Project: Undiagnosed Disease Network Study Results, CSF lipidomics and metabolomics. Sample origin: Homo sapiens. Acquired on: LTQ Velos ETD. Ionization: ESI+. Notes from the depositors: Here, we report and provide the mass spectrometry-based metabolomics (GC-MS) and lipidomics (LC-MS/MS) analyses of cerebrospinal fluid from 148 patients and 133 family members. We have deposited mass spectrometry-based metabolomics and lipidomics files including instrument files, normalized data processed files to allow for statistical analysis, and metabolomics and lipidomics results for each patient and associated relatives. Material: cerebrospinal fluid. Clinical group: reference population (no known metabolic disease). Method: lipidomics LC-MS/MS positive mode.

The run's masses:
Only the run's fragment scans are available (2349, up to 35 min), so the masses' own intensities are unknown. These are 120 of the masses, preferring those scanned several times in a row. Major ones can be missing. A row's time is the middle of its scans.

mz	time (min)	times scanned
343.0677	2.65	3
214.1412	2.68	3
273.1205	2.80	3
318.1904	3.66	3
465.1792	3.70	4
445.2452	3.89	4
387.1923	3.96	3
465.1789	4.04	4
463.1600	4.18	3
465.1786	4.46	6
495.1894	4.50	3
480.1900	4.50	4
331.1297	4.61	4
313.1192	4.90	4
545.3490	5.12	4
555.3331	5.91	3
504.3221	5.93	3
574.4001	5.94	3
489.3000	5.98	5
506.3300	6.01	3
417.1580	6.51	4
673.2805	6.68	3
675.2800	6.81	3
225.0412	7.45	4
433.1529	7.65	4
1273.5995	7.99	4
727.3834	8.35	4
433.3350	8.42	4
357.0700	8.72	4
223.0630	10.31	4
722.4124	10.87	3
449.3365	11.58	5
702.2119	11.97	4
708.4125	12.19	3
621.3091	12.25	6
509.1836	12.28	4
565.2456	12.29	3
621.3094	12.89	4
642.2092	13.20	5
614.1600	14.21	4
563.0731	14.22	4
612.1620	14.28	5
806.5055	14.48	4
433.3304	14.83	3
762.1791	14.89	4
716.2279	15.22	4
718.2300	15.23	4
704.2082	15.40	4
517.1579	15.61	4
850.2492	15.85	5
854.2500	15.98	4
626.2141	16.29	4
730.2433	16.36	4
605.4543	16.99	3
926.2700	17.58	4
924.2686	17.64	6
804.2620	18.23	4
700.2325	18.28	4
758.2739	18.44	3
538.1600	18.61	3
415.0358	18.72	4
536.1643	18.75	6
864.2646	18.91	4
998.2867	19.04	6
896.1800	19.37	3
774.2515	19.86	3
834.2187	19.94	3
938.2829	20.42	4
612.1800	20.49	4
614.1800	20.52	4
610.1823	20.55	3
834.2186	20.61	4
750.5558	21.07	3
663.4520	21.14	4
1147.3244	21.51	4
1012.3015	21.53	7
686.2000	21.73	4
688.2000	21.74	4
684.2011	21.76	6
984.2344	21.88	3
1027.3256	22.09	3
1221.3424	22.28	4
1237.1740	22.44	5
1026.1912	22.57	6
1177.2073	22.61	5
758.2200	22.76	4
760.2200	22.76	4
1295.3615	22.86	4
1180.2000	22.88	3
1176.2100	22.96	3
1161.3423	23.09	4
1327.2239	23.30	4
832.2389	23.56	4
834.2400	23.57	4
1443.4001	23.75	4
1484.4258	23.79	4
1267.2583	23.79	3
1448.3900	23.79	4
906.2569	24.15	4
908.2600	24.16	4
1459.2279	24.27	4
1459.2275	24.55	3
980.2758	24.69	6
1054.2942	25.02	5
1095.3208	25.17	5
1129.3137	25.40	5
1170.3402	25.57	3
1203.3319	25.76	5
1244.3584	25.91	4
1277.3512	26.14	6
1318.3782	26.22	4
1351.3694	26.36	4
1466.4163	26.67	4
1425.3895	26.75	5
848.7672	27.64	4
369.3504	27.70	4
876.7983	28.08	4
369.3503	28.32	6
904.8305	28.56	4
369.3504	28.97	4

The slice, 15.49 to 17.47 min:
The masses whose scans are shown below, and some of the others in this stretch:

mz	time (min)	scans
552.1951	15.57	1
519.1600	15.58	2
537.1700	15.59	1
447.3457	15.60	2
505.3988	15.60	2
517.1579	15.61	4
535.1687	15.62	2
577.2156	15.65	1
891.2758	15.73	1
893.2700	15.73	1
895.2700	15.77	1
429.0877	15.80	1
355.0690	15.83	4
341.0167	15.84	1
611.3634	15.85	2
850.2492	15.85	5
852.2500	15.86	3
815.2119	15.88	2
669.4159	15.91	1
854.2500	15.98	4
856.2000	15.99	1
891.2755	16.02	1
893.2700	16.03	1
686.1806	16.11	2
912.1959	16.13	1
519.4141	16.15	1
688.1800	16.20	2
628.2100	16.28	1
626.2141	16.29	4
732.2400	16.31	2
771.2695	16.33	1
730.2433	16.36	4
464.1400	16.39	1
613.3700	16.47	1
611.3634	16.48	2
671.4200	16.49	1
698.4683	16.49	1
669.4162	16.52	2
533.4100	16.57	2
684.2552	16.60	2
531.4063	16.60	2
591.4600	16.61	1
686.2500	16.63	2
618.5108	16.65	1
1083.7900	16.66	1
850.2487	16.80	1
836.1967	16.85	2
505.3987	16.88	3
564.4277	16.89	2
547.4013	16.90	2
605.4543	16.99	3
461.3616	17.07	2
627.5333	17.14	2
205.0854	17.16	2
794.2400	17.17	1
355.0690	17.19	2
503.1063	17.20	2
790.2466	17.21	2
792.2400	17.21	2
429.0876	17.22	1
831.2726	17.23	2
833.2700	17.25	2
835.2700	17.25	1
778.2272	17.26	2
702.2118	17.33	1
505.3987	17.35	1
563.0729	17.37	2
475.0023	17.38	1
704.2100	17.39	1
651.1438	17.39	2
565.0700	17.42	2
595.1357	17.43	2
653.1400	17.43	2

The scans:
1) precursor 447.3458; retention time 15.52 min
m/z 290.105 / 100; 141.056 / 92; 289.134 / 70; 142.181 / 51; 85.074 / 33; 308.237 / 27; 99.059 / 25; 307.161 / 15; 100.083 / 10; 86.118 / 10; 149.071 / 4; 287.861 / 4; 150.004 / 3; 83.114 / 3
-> Tentative composition C28H47O4+. A better scan would help confirm this. Some main peaks are unassigned, so the spectrum may be mixed.

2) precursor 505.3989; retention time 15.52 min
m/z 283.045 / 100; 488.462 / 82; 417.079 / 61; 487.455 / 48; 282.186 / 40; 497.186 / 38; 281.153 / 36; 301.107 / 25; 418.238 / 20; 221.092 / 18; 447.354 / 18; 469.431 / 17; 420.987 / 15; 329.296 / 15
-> Tentative composition C30H53N2O4+. A better scan would help confirm this. Some main peaks are unassigned, so the spectrum may be mixed.

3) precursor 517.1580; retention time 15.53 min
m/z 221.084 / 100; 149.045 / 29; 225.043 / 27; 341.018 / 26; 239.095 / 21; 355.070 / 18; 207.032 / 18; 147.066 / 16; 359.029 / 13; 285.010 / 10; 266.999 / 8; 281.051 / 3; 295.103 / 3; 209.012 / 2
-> Likely siloxane background ion. Confidence 0.95.

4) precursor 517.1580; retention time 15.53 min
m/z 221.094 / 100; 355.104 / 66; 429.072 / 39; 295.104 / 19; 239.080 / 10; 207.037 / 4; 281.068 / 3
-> Likely siloxane background ion. A better scan would help confirm this. Confidence 0.93.

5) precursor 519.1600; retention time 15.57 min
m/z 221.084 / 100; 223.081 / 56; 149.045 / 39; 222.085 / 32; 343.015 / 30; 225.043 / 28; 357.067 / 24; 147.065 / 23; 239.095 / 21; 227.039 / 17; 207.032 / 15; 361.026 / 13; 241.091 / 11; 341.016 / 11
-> Likely siloxane background ion. Confidence 0.95.

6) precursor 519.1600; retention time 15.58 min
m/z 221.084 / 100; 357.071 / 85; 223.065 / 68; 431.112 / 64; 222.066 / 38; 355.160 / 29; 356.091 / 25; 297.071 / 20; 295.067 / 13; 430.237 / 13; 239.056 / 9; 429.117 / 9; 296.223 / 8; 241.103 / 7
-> Likely siloxane background ion. A better scan would help confirm this. Confidence 0.93.

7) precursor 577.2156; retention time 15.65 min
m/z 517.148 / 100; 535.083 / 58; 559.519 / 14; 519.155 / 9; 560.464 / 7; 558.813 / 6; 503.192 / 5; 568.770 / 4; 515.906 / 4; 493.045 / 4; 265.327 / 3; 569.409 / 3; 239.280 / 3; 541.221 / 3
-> Likely siloxane background ion. A better scan would help confirm this. Confidence 0.92.

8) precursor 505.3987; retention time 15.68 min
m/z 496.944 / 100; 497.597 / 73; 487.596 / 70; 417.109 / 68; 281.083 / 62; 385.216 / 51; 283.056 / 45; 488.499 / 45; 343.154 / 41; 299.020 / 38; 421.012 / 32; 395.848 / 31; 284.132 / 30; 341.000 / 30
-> Tentative composition C30H53N2O4+. A better scan would help confirm this. Some main peaks are unassigned, so the spectrum may be mixed.

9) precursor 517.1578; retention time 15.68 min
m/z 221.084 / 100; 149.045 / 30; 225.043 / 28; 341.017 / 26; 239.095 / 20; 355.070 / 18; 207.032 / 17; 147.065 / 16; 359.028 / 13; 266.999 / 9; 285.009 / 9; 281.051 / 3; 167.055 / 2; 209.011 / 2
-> Likely siloxane background ion. Confidence 0.95.

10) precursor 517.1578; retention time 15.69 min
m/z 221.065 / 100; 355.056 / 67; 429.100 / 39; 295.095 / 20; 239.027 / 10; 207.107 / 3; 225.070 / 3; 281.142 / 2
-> Likely siloxane background ion. A better scan would help confirm this. Confidence 0.93.

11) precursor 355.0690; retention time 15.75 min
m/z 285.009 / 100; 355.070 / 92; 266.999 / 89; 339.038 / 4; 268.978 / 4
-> Likely siloxane background ion. Confidence 0.95.

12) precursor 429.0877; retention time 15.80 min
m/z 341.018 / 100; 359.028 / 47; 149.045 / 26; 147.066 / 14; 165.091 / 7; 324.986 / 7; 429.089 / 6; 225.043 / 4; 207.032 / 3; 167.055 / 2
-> Likely siloxane background ion. Confidence 0.95.

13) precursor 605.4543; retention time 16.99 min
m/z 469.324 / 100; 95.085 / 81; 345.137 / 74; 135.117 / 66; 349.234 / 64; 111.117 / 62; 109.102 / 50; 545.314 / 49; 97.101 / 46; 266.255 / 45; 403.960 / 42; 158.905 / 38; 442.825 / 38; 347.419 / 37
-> Tentative composition C40H61O4+.

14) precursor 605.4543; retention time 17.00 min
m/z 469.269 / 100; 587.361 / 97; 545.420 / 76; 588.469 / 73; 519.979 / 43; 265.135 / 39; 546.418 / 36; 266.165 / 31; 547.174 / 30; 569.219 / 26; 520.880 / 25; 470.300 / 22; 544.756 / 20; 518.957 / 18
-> Tentative composition C40H61O4+. A better scan would help confirm this.

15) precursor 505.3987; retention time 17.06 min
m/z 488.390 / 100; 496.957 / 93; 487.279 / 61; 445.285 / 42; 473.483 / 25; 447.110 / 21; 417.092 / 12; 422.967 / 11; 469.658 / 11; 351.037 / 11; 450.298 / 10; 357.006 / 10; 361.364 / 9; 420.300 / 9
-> Tentative composition C30H53N2O4+. A better scan would help confirm this. Some main peaks are unassigned, so the spectrum may be mixed.

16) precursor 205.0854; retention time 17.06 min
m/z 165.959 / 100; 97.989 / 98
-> Tentative composition C12H13O3+. A better scan would help confirm this.

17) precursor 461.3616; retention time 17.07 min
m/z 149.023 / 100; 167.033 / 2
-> Likely formula C29H48O4 ([M+H]+, ion C29H49O4+). Confidence 0.97.
Ranked candidates for C29H48O4 [M+H]+: 1-O-decyl 2-O-undecyl benzene-1,2-dicarboxylate, CCCCCCCCCCCOC(=O)c1ccccc1C(=O)OCCCCCCCCCC: 0.25; CCCCCCCCCCCCCCOC(=O)c1ccccc1C(=O)OC(C(C)C)C(C)C: 0.04; 2-O-heptan-2-yl 1-O-tetradecyl benzene-1,2-dicarboxylate, CCCCCCCCCCCCCCOC(=O)c1ccccc1C(=O)OC(C)CCCCC: 0.03; 1-O-decyl 2-O-(9-methyldecyl) benzene-1,2-dicarboxylate, CCCCCCCCCCOC(=O)c1ccccc1C(=O)OCCCCCCCCC(C)C: 0.03; something else: 0.65
Fragment ions: 149.023: C8H5O3+

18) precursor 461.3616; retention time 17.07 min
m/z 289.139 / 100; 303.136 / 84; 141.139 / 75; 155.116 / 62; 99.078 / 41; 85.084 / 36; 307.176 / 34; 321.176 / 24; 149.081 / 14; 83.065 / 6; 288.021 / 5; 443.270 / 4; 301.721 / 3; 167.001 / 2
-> Composition C29H49O4+; not identified further. A better scan would help confirm this. Some main peaks are unassigned, so the spectrum may be mixed.

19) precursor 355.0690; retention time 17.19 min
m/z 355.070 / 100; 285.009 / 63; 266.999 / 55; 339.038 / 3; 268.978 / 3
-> Likely siloxane background ion. Confidence 0.95.

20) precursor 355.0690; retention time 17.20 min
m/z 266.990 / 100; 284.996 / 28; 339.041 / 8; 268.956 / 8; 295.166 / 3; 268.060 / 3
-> Likely siloxane background ion. A better scan would help confirm this. Confidence 0.93.

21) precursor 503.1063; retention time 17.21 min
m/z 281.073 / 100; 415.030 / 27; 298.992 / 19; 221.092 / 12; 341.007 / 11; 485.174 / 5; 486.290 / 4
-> Likely siloxane background ion. A better scan would help confirm this. Confidence 0.93.

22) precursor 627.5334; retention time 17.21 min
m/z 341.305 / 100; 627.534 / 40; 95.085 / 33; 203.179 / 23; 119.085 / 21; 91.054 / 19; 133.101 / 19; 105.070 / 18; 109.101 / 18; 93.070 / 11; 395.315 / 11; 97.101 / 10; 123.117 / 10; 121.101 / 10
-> Tentative composition C41H71O4+.
Fragment ions: 627.534: precursor; 395.315: C24H43O4+; 341.305: C21H41O3+; 203.179: C15H23+; 133.101: C10H13+; 123.117: C9H15+; 121.101: C9H13+; 119.085: C9H11+; 109.101: C8H13+; 105.070: C8H9+; 97.101: C7H13+; 95.085: C7H11+; 93.070: C7H9+; 91.054: C7H7+

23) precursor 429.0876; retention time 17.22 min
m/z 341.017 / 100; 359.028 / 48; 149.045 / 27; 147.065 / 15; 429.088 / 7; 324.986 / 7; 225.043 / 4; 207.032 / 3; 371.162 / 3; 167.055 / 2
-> Likely siloxane background ion. Confidence 0.95.

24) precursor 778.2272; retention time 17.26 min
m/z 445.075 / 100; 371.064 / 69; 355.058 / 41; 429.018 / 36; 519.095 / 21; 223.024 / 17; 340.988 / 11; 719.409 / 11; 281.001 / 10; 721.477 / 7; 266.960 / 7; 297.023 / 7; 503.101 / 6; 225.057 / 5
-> Likely siloxane background ion. A better scan would help confirm this. Confidence 0.93.

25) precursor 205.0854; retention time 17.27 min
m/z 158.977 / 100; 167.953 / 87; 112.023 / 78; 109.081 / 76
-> Tentative composition C12H13O3+.

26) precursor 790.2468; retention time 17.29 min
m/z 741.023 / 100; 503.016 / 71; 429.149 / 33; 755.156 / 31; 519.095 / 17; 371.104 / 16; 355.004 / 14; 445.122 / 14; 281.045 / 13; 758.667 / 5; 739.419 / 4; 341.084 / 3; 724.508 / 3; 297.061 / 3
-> Likely siloxane background ion. A better scan would help confirm this. Confidence 0.93.

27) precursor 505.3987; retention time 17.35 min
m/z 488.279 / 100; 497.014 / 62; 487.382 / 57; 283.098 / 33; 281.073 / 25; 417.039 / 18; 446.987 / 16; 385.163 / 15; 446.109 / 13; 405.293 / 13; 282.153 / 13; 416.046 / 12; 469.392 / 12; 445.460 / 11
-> Tentative composition C30H53N2O4+. A better scan would help confirm this. Some main peaks are unassigned, so the spectrum may be mixed.

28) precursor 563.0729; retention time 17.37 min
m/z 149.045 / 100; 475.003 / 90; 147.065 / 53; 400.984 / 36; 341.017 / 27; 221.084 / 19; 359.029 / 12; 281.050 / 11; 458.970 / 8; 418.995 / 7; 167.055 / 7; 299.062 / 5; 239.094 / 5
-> Likely siloxane background ion. Confidence 0.95.

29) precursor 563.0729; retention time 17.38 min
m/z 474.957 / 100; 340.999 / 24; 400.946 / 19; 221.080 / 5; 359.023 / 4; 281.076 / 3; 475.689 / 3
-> Likely inorganic or metal-containing ion. Confidence 0.80.

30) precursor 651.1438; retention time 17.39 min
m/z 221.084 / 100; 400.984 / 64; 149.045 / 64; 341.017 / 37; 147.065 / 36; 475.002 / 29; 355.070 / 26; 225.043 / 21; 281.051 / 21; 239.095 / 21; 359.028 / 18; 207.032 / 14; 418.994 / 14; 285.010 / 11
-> Fragments with one fitting formula: 149.045 C5H9O5+, 147.065 C6H11O4+. No formula scored well. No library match.

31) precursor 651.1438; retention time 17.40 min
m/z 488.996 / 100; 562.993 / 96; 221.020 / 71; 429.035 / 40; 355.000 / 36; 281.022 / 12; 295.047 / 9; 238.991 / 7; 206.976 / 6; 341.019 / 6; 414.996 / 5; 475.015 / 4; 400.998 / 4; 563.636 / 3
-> Likely siloxane background ion. A better scan would help confirm this. Confidence 0.93.

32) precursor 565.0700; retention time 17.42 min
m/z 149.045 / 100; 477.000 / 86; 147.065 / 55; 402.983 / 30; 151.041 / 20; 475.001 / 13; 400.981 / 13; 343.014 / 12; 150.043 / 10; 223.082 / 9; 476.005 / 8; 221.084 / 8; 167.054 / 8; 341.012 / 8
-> Likely siloxane background ion. Confidence 0.95.

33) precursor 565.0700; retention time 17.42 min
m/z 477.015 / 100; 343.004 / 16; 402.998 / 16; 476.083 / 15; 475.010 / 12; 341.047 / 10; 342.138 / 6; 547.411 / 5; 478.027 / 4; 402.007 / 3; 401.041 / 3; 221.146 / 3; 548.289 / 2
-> Likely siloxane background ion. A better scan would help confirm this. Confidence 0.93.

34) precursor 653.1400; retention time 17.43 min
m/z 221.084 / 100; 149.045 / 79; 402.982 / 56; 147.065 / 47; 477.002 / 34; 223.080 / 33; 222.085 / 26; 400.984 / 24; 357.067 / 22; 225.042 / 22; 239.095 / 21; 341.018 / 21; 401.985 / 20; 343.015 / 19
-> Fragments with one fitting formula: 149.045 C5H9O5+, 147.065 C6H11O4+. No formula scored well. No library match.

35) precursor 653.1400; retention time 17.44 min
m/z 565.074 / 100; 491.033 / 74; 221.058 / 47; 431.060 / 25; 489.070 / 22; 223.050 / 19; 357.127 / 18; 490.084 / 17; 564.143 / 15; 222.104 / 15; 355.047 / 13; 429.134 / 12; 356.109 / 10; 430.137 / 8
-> Likely siloxane background ion. A better scan would help confirm this. Confidence 0.93.

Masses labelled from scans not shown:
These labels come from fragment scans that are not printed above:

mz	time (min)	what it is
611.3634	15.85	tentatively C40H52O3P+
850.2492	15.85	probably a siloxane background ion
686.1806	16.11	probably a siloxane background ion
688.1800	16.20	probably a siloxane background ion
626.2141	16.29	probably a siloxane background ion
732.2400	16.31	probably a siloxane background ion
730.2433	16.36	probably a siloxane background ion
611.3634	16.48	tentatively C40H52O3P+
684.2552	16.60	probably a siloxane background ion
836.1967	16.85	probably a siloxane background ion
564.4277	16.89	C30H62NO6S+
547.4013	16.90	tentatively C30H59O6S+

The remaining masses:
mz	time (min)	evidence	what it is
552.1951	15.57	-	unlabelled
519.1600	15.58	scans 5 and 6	probably a siloxane background ion
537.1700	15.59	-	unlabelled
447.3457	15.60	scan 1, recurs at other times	tentatively C28H47O4+ (the spectrum may be mixed) (perhaps background, or a peak's tail)
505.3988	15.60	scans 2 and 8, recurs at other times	tentatively C30H53N2O4+ (the spectrum may be mixed) (perhaps background, or a peak's tail)
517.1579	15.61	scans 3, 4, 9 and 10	probably a siloxane background ion
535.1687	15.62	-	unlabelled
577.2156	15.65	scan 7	probably a siloxane background ion
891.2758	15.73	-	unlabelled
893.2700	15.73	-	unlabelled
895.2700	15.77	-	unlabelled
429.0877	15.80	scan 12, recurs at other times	probably a siloxane background ion (perhaps background, or a peak's tail)
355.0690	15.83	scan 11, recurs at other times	probably a siloxane background ion (perhaps background, or a peak's tail)
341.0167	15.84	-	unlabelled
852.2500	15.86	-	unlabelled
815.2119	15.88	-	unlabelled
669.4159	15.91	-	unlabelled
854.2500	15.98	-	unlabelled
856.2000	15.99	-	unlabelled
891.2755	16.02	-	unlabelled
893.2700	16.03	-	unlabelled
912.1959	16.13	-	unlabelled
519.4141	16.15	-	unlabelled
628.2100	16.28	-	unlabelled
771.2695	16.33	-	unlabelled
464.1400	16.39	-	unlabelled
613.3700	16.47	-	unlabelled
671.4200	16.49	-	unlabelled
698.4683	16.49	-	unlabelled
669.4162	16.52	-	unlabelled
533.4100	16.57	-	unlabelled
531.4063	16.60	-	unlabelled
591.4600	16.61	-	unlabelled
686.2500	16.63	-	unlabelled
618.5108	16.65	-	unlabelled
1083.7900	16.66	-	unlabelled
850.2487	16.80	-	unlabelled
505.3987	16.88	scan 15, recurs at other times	tentatively C30H53N2O4+ (the spectrum may be mixed) (perhaps background, or a peak's tail)
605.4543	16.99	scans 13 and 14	tentatively C40H61O4+
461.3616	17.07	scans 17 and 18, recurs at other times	probably C29H48O4 [M+H]+ (perhaps background, or a peak's tail)
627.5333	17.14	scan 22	tentatively C41H71O4+
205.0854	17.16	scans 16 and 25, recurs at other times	tentatively C12H13O3+ (perhaps background, or a peak's tail)
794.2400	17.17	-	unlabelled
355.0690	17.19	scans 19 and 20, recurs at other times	probably a siloxane background ion (perhaps background, or a peak's tail)
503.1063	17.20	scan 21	probably a siloxane background ion
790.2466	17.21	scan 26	probably a siloxane background ion
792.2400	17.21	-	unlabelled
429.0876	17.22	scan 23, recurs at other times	probably a siloxane background ion (perhaps background, or a peak's tail)
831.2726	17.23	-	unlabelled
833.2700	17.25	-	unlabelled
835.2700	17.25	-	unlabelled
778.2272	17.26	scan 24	probably a siloxane background ion
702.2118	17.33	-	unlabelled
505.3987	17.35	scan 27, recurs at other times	tentatively C30H53N2O4+ (the spectrum may be mixed) (perhaps background, or a peak's tail)
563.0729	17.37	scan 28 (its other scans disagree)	probably a siloxane background ion
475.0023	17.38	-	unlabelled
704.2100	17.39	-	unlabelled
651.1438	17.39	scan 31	probably a siloxane background ion
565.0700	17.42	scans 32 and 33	probably a siloxane background ion
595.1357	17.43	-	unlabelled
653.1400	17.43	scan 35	probably a siloxane background ion